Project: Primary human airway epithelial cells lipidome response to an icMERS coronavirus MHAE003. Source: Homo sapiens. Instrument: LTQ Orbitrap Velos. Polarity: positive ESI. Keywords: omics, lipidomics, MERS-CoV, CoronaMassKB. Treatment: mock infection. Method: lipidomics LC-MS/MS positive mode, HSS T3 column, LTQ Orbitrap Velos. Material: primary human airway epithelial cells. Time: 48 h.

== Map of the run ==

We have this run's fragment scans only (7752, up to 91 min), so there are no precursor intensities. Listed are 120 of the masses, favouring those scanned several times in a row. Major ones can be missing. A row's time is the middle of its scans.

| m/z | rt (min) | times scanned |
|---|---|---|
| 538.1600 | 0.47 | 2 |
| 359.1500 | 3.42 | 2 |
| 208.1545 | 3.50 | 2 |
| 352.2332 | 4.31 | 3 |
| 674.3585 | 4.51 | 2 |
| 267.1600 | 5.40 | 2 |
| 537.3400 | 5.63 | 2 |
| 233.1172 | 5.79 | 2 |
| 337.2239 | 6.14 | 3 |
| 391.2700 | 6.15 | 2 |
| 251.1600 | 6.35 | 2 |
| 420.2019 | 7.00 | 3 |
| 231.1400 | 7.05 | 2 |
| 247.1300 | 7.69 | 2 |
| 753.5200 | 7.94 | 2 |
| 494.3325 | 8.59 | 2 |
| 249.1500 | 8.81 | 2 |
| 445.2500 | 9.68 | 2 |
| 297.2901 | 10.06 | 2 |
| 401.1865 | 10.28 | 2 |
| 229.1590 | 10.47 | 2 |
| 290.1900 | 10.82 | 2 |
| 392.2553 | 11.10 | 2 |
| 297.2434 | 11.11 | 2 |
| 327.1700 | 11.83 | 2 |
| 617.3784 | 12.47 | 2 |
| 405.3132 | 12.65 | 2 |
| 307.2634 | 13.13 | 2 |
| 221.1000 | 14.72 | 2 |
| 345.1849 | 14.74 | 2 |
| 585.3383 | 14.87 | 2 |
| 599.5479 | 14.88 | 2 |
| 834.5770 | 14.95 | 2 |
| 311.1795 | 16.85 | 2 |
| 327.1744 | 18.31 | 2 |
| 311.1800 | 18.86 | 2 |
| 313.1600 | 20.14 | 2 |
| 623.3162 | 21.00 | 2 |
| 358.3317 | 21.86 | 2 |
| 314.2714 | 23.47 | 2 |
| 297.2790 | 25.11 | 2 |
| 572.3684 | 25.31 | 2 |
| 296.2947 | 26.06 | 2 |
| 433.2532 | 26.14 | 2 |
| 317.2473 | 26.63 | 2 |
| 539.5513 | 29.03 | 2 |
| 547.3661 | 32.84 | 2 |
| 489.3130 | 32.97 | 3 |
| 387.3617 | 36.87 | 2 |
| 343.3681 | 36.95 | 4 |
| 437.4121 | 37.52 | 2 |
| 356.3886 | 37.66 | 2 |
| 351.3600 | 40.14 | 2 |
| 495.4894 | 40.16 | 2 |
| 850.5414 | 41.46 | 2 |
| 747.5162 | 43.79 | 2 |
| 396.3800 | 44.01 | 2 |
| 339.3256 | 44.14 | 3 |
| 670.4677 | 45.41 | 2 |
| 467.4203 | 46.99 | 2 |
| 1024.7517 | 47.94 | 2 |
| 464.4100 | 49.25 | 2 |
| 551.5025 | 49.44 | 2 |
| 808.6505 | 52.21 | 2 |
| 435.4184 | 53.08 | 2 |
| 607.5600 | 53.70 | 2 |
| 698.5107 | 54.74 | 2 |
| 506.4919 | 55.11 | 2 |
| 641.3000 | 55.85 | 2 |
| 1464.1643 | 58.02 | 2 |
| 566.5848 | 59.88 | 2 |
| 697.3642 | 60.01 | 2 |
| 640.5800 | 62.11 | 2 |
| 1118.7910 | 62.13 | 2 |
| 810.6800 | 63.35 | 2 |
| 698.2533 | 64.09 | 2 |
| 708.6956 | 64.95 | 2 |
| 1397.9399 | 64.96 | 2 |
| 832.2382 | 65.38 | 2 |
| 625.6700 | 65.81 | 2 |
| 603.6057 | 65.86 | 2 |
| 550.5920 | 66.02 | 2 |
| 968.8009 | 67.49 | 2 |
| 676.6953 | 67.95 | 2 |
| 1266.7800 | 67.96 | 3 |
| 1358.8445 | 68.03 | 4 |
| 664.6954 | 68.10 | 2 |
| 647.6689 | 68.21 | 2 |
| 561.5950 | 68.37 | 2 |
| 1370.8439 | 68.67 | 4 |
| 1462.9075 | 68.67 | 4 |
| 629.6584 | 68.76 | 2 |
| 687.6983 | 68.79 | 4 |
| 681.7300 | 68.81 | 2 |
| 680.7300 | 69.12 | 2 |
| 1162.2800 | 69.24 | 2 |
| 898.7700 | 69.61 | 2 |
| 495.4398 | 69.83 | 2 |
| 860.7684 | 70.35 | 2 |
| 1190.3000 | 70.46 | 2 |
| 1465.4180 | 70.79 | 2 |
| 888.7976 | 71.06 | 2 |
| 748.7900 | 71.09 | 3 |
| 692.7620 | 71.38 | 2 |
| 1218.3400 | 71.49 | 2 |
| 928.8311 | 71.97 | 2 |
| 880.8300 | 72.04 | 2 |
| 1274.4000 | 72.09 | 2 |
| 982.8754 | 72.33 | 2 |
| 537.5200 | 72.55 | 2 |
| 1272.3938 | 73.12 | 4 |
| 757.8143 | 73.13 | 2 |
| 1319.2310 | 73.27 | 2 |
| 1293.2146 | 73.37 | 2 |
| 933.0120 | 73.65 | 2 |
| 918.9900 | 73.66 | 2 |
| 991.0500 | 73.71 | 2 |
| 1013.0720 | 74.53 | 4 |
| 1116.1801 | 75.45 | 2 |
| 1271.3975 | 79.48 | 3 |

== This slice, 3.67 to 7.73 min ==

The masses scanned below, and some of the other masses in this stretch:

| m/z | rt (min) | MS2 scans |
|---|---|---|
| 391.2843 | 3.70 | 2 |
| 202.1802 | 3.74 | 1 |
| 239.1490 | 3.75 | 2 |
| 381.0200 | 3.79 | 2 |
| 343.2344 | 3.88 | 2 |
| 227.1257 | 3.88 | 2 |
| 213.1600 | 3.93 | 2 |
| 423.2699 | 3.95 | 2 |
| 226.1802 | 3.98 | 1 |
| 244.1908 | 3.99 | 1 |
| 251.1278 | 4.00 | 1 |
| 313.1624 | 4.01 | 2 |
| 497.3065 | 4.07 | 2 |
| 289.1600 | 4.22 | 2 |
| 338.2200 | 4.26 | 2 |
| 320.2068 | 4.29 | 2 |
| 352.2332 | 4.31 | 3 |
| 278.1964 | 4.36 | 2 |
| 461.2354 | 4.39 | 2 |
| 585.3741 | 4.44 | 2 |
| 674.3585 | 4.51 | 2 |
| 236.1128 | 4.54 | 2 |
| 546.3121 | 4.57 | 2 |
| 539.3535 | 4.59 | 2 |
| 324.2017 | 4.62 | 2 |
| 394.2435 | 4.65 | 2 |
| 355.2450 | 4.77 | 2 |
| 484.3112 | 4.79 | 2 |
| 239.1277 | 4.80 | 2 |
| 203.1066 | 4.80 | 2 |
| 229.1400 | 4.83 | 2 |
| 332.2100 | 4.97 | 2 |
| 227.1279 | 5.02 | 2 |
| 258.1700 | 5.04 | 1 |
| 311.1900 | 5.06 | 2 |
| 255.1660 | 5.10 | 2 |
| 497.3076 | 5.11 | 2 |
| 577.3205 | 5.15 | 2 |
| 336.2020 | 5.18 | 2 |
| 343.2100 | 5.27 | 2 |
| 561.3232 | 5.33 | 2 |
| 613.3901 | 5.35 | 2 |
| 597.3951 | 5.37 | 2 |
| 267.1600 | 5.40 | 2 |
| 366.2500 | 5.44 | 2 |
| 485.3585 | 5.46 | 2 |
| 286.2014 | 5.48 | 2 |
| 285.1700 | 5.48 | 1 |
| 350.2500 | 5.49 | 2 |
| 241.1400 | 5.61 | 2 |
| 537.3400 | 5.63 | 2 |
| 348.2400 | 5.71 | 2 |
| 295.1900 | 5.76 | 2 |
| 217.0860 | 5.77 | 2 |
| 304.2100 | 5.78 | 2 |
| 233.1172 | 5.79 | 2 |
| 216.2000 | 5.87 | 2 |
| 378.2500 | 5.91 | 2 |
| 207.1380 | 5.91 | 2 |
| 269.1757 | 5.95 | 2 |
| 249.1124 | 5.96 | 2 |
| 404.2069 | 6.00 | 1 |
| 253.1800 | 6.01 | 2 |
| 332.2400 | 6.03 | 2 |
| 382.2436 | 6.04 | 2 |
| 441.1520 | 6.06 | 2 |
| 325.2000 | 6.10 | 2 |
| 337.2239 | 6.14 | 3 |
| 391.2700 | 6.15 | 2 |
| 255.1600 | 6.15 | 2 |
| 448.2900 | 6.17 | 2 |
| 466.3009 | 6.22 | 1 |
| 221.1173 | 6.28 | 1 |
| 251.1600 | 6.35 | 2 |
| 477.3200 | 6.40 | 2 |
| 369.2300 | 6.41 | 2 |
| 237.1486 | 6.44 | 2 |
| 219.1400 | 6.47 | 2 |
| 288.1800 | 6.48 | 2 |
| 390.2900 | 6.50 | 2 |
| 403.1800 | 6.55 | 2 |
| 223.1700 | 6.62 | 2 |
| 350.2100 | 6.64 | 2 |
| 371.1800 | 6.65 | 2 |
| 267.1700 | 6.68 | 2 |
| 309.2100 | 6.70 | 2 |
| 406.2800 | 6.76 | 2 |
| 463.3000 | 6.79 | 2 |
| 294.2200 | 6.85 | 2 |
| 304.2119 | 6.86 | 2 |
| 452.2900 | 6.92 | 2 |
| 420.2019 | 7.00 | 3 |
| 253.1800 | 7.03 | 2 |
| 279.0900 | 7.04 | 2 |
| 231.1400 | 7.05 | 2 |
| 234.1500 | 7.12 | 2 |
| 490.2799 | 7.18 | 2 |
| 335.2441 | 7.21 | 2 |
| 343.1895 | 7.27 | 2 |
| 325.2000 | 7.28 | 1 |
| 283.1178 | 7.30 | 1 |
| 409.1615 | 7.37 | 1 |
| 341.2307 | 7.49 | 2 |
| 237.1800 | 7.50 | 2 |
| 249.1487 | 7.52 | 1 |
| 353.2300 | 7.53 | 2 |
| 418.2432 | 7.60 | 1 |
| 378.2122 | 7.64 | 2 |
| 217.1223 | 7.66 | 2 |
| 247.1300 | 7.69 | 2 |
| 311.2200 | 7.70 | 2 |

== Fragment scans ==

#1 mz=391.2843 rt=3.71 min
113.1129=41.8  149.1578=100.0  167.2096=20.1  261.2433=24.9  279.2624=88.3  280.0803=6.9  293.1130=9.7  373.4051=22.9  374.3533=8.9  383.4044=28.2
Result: The ion is C24H39O4+. This scan alone may not settle the call. Some main peaks are unassigned, so the spectrum may be mixed.

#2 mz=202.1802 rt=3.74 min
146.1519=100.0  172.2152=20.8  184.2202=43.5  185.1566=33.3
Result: Best ion formula, uncertain: C11H24NO2+. Some main peaks are unassigned, so the spectrum may be mixed.

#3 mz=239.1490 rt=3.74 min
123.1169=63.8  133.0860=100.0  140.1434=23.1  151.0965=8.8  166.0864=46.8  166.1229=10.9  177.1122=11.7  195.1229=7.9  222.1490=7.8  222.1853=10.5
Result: [M+H]+ of C10H22O6, probably pentaethylene glycol, OCCOCCOCCOCCOCCO. Likely class: Organooxygen compounds.
Ranked candidates for C10H22O6 [M+H]+:
- pentaethylene glycol, OCCOCCOCCOCCOCCO, p=0.76
- none of these, p=0.24
Peaks:
- 195.1229 C8H19O5+ (loss of C2H4O)
- 177.1122 C8H17O4+ (loss of C2H6O2)
- 151.0965 C6H15O4+ (loss of C4H8O2)
- 133.0860 C6H13O3+
- 123.1169 C9H15+

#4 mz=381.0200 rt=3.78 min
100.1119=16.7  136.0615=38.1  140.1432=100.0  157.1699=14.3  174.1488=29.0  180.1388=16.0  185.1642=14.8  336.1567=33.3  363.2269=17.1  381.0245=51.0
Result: By mass alone: 157.1699 C9H21N2+, 140.1432 C9H18N+, 100.1119 C6H14N+. Formula: undetermined. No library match.

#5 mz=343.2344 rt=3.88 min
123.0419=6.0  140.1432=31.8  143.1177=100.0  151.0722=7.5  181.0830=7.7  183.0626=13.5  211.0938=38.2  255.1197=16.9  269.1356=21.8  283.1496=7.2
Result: By mass alone: 140.1432 C9H18N+. Formula candidates: C16H31N4O4+ 0.10. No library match.

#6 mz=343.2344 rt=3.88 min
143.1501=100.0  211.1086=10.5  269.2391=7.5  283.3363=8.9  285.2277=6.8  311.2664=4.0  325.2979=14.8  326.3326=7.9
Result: Best ion formula, uncertain: C19H32N2NaO2+. Some main peaks are unassigned, so the spectrum may be mixed.

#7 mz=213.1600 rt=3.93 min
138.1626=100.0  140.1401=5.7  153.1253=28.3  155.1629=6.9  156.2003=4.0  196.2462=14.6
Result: Best ion formula, uncertain: C11H21N2O2+. This scan alone may not settle the call. Some main peaks are unassigned, so the spectrum may be mixed.

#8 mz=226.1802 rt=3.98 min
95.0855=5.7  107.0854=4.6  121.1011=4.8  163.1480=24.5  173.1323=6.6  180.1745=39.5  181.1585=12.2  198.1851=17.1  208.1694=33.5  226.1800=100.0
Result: The ion is C13H24NO2+.
Peaks:
- 226.1800 C13H24NO2+ (precursor)
- 208.1694 C13H22NO+ (loss of H2O)
- 198.1851 C12H24NO+ (loss of CO)
- 181.1585 C12H21O+ (loss of CH3NO)
- 180.1745 C12H22N+ (loss of CH2O2)
- 173.1323 C13H17+ (loss of 2 H2O + NH3)
- 163.1480 C12H19+ (loss of CH5NO2)
- 121.1011 C9H13+
- 107.0854 C8H11+
- 95.0855 C7H11+

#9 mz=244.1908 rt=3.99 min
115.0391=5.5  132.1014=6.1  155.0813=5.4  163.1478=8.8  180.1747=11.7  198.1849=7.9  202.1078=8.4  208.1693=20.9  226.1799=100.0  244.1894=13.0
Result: Ion C13H26NO3+, likely [M+H]+ of C13H25NO3; structure open.
Peaks:
- 244.1894 C13H26NO3+ (precursor)
- 226.1799 C13H24NO2+ (loss of H2O)
- 208.1693 C13H22NO+ (loss of 2 H2O)
- 198.1849 C12H24NO+ (loss of CH2O2)
- 180.1747 C12H22N+ (loss of CH2O2 + H2O)
- 163.1478 C12H19+
- 132.1014 C6H14NO2+
- 115.0391 C5H7O3+

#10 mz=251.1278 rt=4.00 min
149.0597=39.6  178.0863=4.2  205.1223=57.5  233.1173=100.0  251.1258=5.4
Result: Ion C14H19O4+, likely [M+H]+ of C14H18O4; structure open. Likely class: Organooxygen compounds.
Ranked candidates for C14H18O4 [M+H]+:
- 5-(4-ethoxyphenyl)-3-methyl-5-oxopentanoic acid, CCOc1ccc(C(=O)CC(C)CC(=O)O)cc1, p=0.22
- 6-(4-ethoxyphenyl)-6-oxohexanoic acid, CCOc1ccc(C(=O)CCCCC(=O)O)cc1, p=0.17
- none of these, p=0.61
Peaks:
- 251.1258 C14H19O4+ (precursor)
- 233.1173 C14H17O3+ (loss of H2O)
- 205.1223 C13H17O2+ (loss of CH2O2)
- 149.0597 C9H9O2+

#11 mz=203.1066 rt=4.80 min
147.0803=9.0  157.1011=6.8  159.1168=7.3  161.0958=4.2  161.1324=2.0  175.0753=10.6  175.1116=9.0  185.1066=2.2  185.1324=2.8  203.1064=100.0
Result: The ion is C13H15O2+.
Peaks:
- 203.1064 C13H15O2+ (precursor)
- 175.1116 C12H15O+ (loss of CO)
- 175.0753 C11H11O2+ (loss of C2H4)
- 161.0958 C11H13O+ (loss of C2H2O)
- 159.1168 C12H15+ (loss of CO2)
- 157.1011 C12H13+ (loss of CH2O2)
- 147.0803 C10H11O+ (loss of C3H4O)

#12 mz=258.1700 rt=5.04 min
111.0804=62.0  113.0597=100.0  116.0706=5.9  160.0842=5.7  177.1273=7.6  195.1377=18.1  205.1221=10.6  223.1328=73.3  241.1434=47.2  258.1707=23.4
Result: The ion is C13H24NO4+. Likely class: Lactones.
Peaks:
- 258.1707 C13H24NO4+ (precursor)
- 241.1434 C13H21O4+ (loss of NH3)
- 223.1328 C13H19O3+ (loss of H2O + NH3)
- 205.1221 C13H17O2+ (loss of 2 H2O + NH3)
- 195.1377 C12H19O2+ (loss of CH5NO2)
- 177.1273 C12H17O+
- 113.0597 C6H9O2+
- 111.0804 C7H11O+

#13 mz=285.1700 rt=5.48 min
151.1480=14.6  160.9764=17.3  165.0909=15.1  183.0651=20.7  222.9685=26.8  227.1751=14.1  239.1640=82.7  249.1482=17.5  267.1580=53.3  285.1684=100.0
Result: Ion C15H25O5+, likely [M+H]+ of C15H24O5; structure open.
Peaks:
- 285.1684 C15H25O5+ (precursor)
- 267.1580 C15H23O4+ (loss of H2O)
- 249.1482 C15H21O3+ (loss of 2 H2O)
- 239.1640 C14H23O3+ (loss of CH2O2)
- 183.0651 C9H11O4+
- 165.0909 C10H13O2+
- 151.1480 C11H19+

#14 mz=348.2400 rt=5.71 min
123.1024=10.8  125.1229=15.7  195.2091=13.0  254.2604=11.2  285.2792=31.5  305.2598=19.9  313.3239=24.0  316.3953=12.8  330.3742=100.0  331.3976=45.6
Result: Formula: undetermined. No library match.

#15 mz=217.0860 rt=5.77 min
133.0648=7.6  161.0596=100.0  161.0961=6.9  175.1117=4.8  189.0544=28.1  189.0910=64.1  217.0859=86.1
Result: The ion is C13H13O3+.
Peaks:
- 217.0859 C13H13O3+ (precursor)
- 189.0910 C12H13O2+ (loss of CO)
- 189.0544 C11H9O3+ (loss of C2H4)
- 161.0961 C11H13O+ (loss of C2O2)
- 161.0596 C10H9O2+ (loss of C3H4O)
- 133.0648 C9H9O+ (loss of C4H4O2)

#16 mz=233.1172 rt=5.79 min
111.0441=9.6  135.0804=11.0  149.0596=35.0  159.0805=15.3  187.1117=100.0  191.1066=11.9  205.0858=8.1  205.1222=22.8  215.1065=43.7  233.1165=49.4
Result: The ion is C14H17O3+.
Peaks:
- 233.1165 C14H17O3+ (precursor)
- 215.1065 C14H15O2+ (loss of H2O)
- 205.1222 C13H17O2+ (loss of CO)
- 205.0858 C12H13O3+ (loss of C2H4)
- 191.1066 C12H15O2+ (loss of C2H2O)
- 187.1117 C13H15O+ (loss of CH2O2)
- 159.0805 C11H11O+ (loss of C3H6O2)
- 149.0596 C9H9O2+ (loss of C5H8O)
- 135.0804 C9H11O+ (loss of C5H6O2)
- 111.0441 C6H7O2+

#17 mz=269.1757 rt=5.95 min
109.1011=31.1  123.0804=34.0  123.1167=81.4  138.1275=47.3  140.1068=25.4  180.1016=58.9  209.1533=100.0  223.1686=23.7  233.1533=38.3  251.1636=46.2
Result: The ion is C15H25O4+.
Peaks:
- 251.1636 C15H23O3+ (loss of H2O)
- 233.1533 C15H21O2+ (loss of 2 H2O)
- 223.1686 C14H23O2+ (loss of CH2O2)
- 209.1533 C13H21O2+ (loss of C2H4O2)
- 123.1167 C9H15+
- 123.0804 C8H11O+
- 109.1011 C8H13+

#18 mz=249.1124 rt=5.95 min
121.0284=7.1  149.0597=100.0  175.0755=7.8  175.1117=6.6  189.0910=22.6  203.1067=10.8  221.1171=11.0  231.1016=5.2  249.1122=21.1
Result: The ion is C14H17O4+.
Peaks:
- 249.1122 C14H17O4+ (precursor)
- 231.1016 C14H15O3+ (loss of H2O)
- 221.1171 C13H17O3+ (loss of CO)
- 203.1067 C13H15O2+ (loss of CH2O2)
- 189.0910 C12H13O2+ (loss of C2H4O2)
- 175.1117 C12H15O+ (loss of C2H2O3)
- 175.0755 C11H11O2+ (loss of C3H6O2)
- 149.0597 C9H9O2+
- 121.0284 C7H5O2+

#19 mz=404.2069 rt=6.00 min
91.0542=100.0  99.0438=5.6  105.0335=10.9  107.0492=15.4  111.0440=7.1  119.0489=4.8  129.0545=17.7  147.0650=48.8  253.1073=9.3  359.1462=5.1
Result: The ion is C22H30NO6+.
Peaks:
- 253.1073 C13H17O5+
- 147.0650 C6H11O4+
- 129.0545 C6H9O3+
- 119.0489 C8H7O+
- 111.0440 C6H7O2+
- 107.0492 C7H7O+
- 105.0335 C7H5O+
- 99.0438 C5H7O2+
- 91.0542 C7H7+

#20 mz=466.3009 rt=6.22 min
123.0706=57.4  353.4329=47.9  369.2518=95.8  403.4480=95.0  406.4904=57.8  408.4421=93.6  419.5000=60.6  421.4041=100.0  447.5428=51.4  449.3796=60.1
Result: Best ion formula, uncertain: C22H44NO9+. This ion alone may not settle the call. Some main peaks are unassigned, so the spectrum may be mixed.

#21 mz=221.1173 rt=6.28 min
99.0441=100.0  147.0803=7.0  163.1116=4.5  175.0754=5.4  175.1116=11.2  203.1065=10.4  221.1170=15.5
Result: Ion C13H17O3+, likely [M+H]+ of C13H16O3; structure open.
Ranked candidates for C13H16O3 [M+H]+:
- 5-(4-ethoxyphenyl)-5-methyloxolan-2-one, CCOc1ccc(C2(C)CCC(=O)O2)cc1, p=0.10
- 1-(4-ethoxyphenyl)pentane-1,4-dione, CCOc1ccc(C(=O)CCC(C)=O)cc1, p=0.04
- none of these, p=0.86
Peaks:
- 221.1170 C13H17O3+ (precursor)
- 203.1065 C13H15O2+ (loss of H2O)
- 175.1116 C12H15O+ (loss of CH2O2)
- 175.0754 C11H11O2+ (loss of C2H6O)
- 163.1116 C11H15O+ (loss of C2H2O2)
- 147.0803 C10H11O+ (loss of C3H6O2)
- 99.0441 C5H7O2+

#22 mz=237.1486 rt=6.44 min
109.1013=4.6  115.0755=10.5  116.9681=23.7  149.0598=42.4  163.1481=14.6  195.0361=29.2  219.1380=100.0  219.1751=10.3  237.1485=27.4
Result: Ion C14H21O3+, likely [M+H]+ of C14H20O3; structure open. Likely class: Organooxygen compounds.
Peaks:
- 237.1485 C14H21O3+ (precursor)
- 219.1380 C14H19O2+ (loss of H2O)
- 163.1481 C12H19+ (loss of C2H2O3)
- 149.0598 C9H9O2+ (loss of C5H12O)
- 115.0755 C6H11O2+
- 109.1013 C8H13+

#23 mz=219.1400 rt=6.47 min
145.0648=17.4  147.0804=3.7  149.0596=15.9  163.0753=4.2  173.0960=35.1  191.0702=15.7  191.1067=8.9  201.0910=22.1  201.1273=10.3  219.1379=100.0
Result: Ion C14H19O2+, likely [M+H]+ of C14H18O2; structure open.
Peaks:
- 219.1379 C14H19O2+ (precursor)
- 201.1273 C14H17O+ (loss of H2O)
- 191.1067 C12H15O2+ (loss of C2H4)
- 173.0960 C12H13O+ (loss of C2H6O)
- 163.0753 C10H11O2+ (loss of C4H8)
- 149.0596 C9H9O2+ (loss of C5H10)
- 147.0804 C10H11O+ (loss of C4H8O)
- 145.0648 C10H9O+ (loss of C4H10O)

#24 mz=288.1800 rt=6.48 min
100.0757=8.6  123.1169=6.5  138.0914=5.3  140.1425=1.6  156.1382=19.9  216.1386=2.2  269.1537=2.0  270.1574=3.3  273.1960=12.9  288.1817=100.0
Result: Precursor loses C5H8O4 to 156.1382. By mass alone: 140.1425 C9H18N+, 123.1169 C9H15+. Formula: undetermined. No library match.

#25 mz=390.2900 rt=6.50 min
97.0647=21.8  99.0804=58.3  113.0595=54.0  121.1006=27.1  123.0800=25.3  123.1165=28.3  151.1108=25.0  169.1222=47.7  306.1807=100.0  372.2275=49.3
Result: By mass alone: 123.1165 C9H15+, 121.1006 C9H13+. Formula: undetermined. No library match.

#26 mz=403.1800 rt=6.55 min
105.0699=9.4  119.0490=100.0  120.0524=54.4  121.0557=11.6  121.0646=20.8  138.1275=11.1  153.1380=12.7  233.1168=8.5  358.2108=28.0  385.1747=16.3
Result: By mass alone: 153.1380 C9H17N2+, 138.1275 C9H16N+, 105.0699 C8H9+. Formula: undetermined. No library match.

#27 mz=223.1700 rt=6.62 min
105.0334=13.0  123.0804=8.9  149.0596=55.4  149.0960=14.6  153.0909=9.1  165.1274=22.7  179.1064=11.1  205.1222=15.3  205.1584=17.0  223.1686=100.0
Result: Ion C14H23O2+, likely [M+H]+ of C14H22O2; structure open.
Peaks:
- 223.1686 C14H23O2+ (precursor)
- 205.1584 C14H21O+ (loss of H2O)
- 179.1064 C11H15O2+ (loss of C3H8)
- 165.1274 C11H17O+ (loss of C3H6O)
- 153.0909 C9H13O2+ (loss of C5H10)
- 149.0960 C10H13O+ (loss of C4H10O)
- 123.0804 C8H11O+
- 105.0334 C7H5O+

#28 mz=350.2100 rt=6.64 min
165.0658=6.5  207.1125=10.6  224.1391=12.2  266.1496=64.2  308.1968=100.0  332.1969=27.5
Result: Ion C18H28N3O4+, likely [M+H]+ of C18H27N3O4; structure open.
Peaks:
- 332.1969 C18H26N3O3+ (loss of H2O)
- 308.1968 C16H26N3O3+ (loss of C2H2O)
- 266.1496 C13H20N3O3+ (loss of C5H8O)
- 224.1391 C11H18N3O2+
- 207.1125 C11H15N2O2+
- 165.0658 C8H9N2O2+

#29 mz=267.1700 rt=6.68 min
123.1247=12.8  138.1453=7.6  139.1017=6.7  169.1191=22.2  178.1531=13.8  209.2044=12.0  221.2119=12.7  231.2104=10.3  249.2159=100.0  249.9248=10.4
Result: Best ion formula, uncertain: C14H23N2O3+. This scan alone may not settle the call. Some main peaks are unassigned, so the spectrum may be mixed.

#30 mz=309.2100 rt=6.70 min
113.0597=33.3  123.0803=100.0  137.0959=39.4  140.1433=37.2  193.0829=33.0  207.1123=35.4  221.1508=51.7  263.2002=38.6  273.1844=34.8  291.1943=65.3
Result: By mass alone: 140.1433 C9H18N+. Formula: undetermined. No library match.

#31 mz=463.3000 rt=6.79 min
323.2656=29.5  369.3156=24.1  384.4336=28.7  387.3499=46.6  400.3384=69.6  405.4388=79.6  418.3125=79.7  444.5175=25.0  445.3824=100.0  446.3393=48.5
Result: Formula: undetermined. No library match.

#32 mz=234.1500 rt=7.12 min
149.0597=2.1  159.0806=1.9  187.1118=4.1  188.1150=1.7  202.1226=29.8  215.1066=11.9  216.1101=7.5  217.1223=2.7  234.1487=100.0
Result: Formula candidates: C14H20NO2+ 0.46. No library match.

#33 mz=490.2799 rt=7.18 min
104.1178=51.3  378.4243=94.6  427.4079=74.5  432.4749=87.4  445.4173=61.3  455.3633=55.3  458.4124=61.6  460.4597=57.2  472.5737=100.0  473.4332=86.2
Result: Best ion formula, uncertain: C27H40NO7+. Some main peaks are unassigned, so the spectrum may be mixed.

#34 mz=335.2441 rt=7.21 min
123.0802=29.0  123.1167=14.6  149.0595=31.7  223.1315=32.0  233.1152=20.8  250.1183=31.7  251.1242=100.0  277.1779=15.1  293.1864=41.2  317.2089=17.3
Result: By mass alone: 123.1167 C9H15+. Formula: undetermined. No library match.

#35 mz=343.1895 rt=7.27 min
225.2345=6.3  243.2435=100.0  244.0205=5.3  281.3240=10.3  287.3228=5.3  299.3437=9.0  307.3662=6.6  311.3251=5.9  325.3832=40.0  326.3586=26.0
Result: Best ion formula, uncertain: C14H32O7P+. This scan alone may not settle the call. Some main peaks are unassigned, so the spectrum may be mixed.

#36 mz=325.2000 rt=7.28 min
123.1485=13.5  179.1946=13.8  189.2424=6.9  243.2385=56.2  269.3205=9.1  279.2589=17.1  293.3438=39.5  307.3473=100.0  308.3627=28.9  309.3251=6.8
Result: Best ion formula, uncertain: C18H29O5+. This scan alone may not settle the call. Some main peaks are unassigned, so the spectrum may be mixed.

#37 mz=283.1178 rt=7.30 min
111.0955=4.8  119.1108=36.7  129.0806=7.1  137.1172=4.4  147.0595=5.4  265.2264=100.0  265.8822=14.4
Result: Best ion formula, uncertain: C14H19O6+. This scan alone may not settle the call. Some main peaks are unassigned, so the spectrum may be mixed.

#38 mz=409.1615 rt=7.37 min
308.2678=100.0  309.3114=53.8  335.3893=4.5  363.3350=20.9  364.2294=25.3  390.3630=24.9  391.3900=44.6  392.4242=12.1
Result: Best ion formula, uncertain: C22H26NaO6+. Some main peaks are unassigned, so the spectrum may be mixed.

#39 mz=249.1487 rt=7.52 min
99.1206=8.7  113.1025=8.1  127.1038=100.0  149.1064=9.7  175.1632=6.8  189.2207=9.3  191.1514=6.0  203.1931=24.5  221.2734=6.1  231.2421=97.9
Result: The ion is C15H21O3+. This scan alone may not settle the call. Some main peaks are unassigned, so the spectrum may be mixed.

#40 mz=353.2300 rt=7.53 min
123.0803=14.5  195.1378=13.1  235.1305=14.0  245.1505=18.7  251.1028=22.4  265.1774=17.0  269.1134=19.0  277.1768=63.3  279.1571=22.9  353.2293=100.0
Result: Formula: undetermined. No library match.

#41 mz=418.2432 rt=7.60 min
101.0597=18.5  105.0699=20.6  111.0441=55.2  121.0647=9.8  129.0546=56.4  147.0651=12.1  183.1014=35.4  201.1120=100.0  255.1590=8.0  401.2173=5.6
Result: The ion is C20H36NO8+.
Peaks:
- 401.2173 C20H33O8+ (loss of NH3)
- 255.1590 C14H23O4+
- 201.1120 C10H17O4+
- 183.1014 C10H15O3+
- 147.0651 C6H11O4+
- 129.0546 C6H9O3+
- 121.0647 C8H9O+
- 111.0441 C6H7O2+
- 105.0699 C8H9+
- 101.0597 C5H9O2+

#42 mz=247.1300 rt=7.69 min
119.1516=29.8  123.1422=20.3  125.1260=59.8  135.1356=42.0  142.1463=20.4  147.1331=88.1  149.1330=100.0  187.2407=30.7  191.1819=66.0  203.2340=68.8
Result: The ion is C13H20NaO3+. This ion alone may not settle the call. Some main peaks are unassigned, so the spectrum may be mixed.

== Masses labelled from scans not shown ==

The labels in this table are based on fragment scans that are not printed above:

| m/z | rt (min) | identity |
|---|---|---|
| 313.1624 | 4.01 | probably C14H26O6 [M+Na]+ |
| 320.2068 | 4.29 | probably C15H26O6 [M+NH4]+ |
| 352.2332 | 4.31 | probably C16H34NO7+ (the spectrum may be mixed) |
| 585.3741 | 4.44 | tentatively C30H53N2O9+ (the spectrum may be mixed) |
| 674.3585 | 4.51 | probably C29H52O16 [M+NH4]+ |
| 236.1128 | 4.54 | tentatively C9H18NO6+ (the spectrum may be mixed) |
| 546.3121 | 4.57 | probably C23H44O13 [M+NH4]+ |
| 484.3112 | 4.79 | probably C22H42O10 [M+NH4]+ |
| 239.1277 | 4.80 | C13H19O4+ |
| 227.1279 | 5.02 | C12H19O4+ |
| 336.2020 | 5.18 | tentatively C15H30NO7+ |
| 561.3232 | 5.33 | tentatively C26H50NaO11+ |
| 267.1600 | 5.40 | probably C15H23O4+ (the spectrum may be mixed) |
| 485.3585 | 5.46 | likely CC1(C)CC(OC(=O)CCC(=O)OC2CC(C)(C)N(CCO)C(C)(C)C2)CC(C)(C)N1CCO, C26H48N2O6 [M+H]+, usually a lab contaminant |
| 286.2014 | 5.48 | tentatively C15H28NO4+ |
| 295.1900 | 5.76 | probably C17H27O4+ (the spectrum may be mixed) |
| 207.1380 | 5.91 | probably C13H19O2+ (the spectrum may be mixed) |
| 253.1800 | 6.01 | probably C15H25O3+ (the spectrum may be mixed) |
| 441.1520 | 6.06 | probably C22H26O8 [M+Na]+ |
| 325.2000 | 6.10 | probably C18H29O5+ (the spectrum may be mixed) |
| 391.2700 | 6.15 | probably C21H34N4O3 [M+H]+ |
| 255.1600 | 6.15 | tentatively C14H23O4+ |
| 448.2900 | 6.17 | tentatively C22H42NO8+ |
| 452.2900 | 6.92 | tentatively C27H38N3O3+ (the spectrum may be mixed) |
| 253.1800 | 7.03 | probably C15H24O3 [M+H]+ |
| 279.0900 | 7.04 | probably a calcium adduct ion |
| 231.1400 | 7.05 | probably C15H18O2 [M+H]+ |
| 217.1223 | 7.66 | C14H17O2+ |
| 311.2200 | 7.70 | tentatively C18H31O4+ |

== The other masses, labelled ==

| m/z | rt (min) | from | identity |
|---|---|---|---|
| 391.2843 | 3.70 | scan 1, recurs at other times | probably C24H39O4+ (the spectrum may be mixed) (perhaps background, or a peak's tail) |
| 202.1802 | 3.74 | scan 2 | tentatively C11H24NO2+ (the spectrum may be mixed) |
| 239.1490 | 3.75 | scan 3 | likely pentaethylene glycol, C10H22O6 [M+H]+, usually a lab contaminant |
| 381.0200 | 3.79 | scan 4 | no label |
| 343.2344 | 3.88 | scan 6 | tentatively C19H32N2NaO2+ (the spectrum may be mixed) |
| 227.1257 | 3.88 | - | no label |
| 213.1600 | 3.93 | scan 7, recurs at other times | tentatively C11H21N2O2+ (the spectrum may be mixed) (perhaps background, or a peak's tail) |
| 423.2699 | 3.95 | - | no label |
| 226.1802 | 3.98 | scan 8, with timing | probably [M+H-H2O]+ of the molecule that gives 244.1908 (C13H25NO3) |
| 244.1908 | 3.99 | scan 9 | probably C13H25NO3 [M+H]+ |
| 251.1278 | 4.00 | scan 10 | probably C14H18O4 [M+H]+ |
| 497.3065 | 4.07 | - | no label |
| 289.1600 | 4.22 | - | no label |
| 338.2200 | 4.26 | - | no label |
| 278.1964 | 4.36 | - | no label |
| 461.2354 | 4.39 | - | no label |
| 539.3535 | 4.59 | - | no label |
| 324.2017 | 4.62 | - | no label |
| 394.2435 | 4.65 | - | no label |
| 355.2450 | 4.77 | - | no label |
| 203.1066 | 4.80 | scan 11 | C13H15O2+ |
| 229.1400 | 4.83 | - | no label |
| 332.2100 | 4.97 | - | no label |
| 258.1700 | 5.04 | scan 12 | C13H24NO4+ |
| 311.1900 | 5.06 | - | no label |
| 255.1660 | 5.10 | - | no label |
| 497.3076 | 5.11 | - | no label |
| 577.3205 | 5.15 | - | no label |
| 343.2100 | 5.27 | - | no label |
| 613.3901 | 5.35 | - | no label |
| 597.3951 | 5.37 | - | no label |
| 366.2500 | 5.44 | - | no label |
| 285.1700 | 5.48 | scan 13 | probably C15H24O5 [M+H]+ |
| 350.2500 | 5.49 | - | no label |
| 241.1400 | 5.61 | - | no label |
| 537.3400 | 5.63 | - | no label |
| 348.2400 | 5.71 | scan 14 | no label |
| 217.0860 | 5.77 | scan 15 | C13H13O3+ |
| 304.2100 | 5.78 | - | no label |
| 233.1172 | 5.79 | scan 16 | C14H17O3+ |
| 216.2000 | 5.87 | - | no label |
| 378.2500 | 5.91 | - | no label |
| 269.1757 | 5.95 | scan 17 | C15H25O4+ |
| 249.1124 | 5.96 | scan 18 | C14H17O4+ |
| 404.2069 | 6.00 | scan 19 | C22H30NO6+ |
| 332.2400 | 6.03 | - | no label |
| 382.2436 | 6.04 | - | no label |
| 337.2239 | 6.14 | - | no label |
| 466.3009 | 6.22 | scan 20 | tentatively C22H44NO9+ (the spectrum may be mixed) |
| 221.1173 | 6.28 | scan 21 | probably C13H16O3 [M+H]+ |
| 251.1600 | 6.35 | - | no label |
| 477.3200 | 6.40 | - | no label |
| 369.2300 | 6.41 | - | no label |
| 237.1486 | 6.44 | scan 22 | probably C14H20O3 [M+H]+ |
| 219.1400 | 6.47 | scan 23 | probably C14H18O2 [M+H]+ |
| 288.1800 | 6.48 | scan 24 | no label |
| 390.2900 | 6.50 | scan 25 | no label |
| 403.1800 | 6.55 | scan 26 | no label |
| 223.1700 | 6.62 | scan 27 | probably C14H22O2 [M+H]+ |
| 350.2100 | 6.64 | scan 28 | probably C18H27N3O4 [M+H]+ |
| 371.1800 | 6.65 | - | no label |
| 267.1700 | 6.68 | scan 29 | tentatively C14H23N2O3+ (the spectrum may be mixed) |
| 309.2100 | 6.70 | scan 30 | no label |
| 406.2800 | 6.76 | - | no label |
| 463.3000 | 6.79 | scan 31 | no label |
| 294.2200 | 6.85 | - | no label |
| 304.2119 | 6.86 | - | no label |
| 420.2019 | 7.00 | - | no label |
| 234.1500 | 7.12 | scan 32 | no label |
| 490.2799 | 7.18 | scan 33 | tentatively C27H40NO7+ (the spectrum may be mixed) |
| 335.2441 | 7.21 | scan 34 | no label |
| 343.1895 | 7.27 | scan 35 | tentatively C14H32O7P+ (the spectrum may be mixed) |
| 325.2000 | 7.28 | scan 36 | tentatively C18H29O5+ (the spectrum may be mixed) |
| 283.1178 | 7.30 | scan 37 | tentatively C14H19O6+ (the spectrum may be mixed) |
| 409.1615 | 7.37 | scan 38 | tentatively C22H26NaO6+ (the spectrum may be mixed) |
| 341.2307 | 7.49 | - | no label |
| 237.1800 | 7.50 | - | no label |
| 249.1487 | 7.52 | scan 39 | probably C15H21O3+ (the spectrum may be mixed) |
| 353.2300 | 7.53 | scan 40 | no label |
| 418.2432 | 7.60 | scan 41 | C20H36NO8+ |
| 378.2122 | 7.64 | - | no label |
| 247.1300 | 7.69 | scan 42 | probably C13H20NaO3+ (the spectrum may be mixed) |

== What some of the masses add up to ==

- At 3.99 min, 2 masses probably come from one molecule, C13H25NO3: 244.1908 [M+H]+ and 226.1802 [M+H-H2O]+.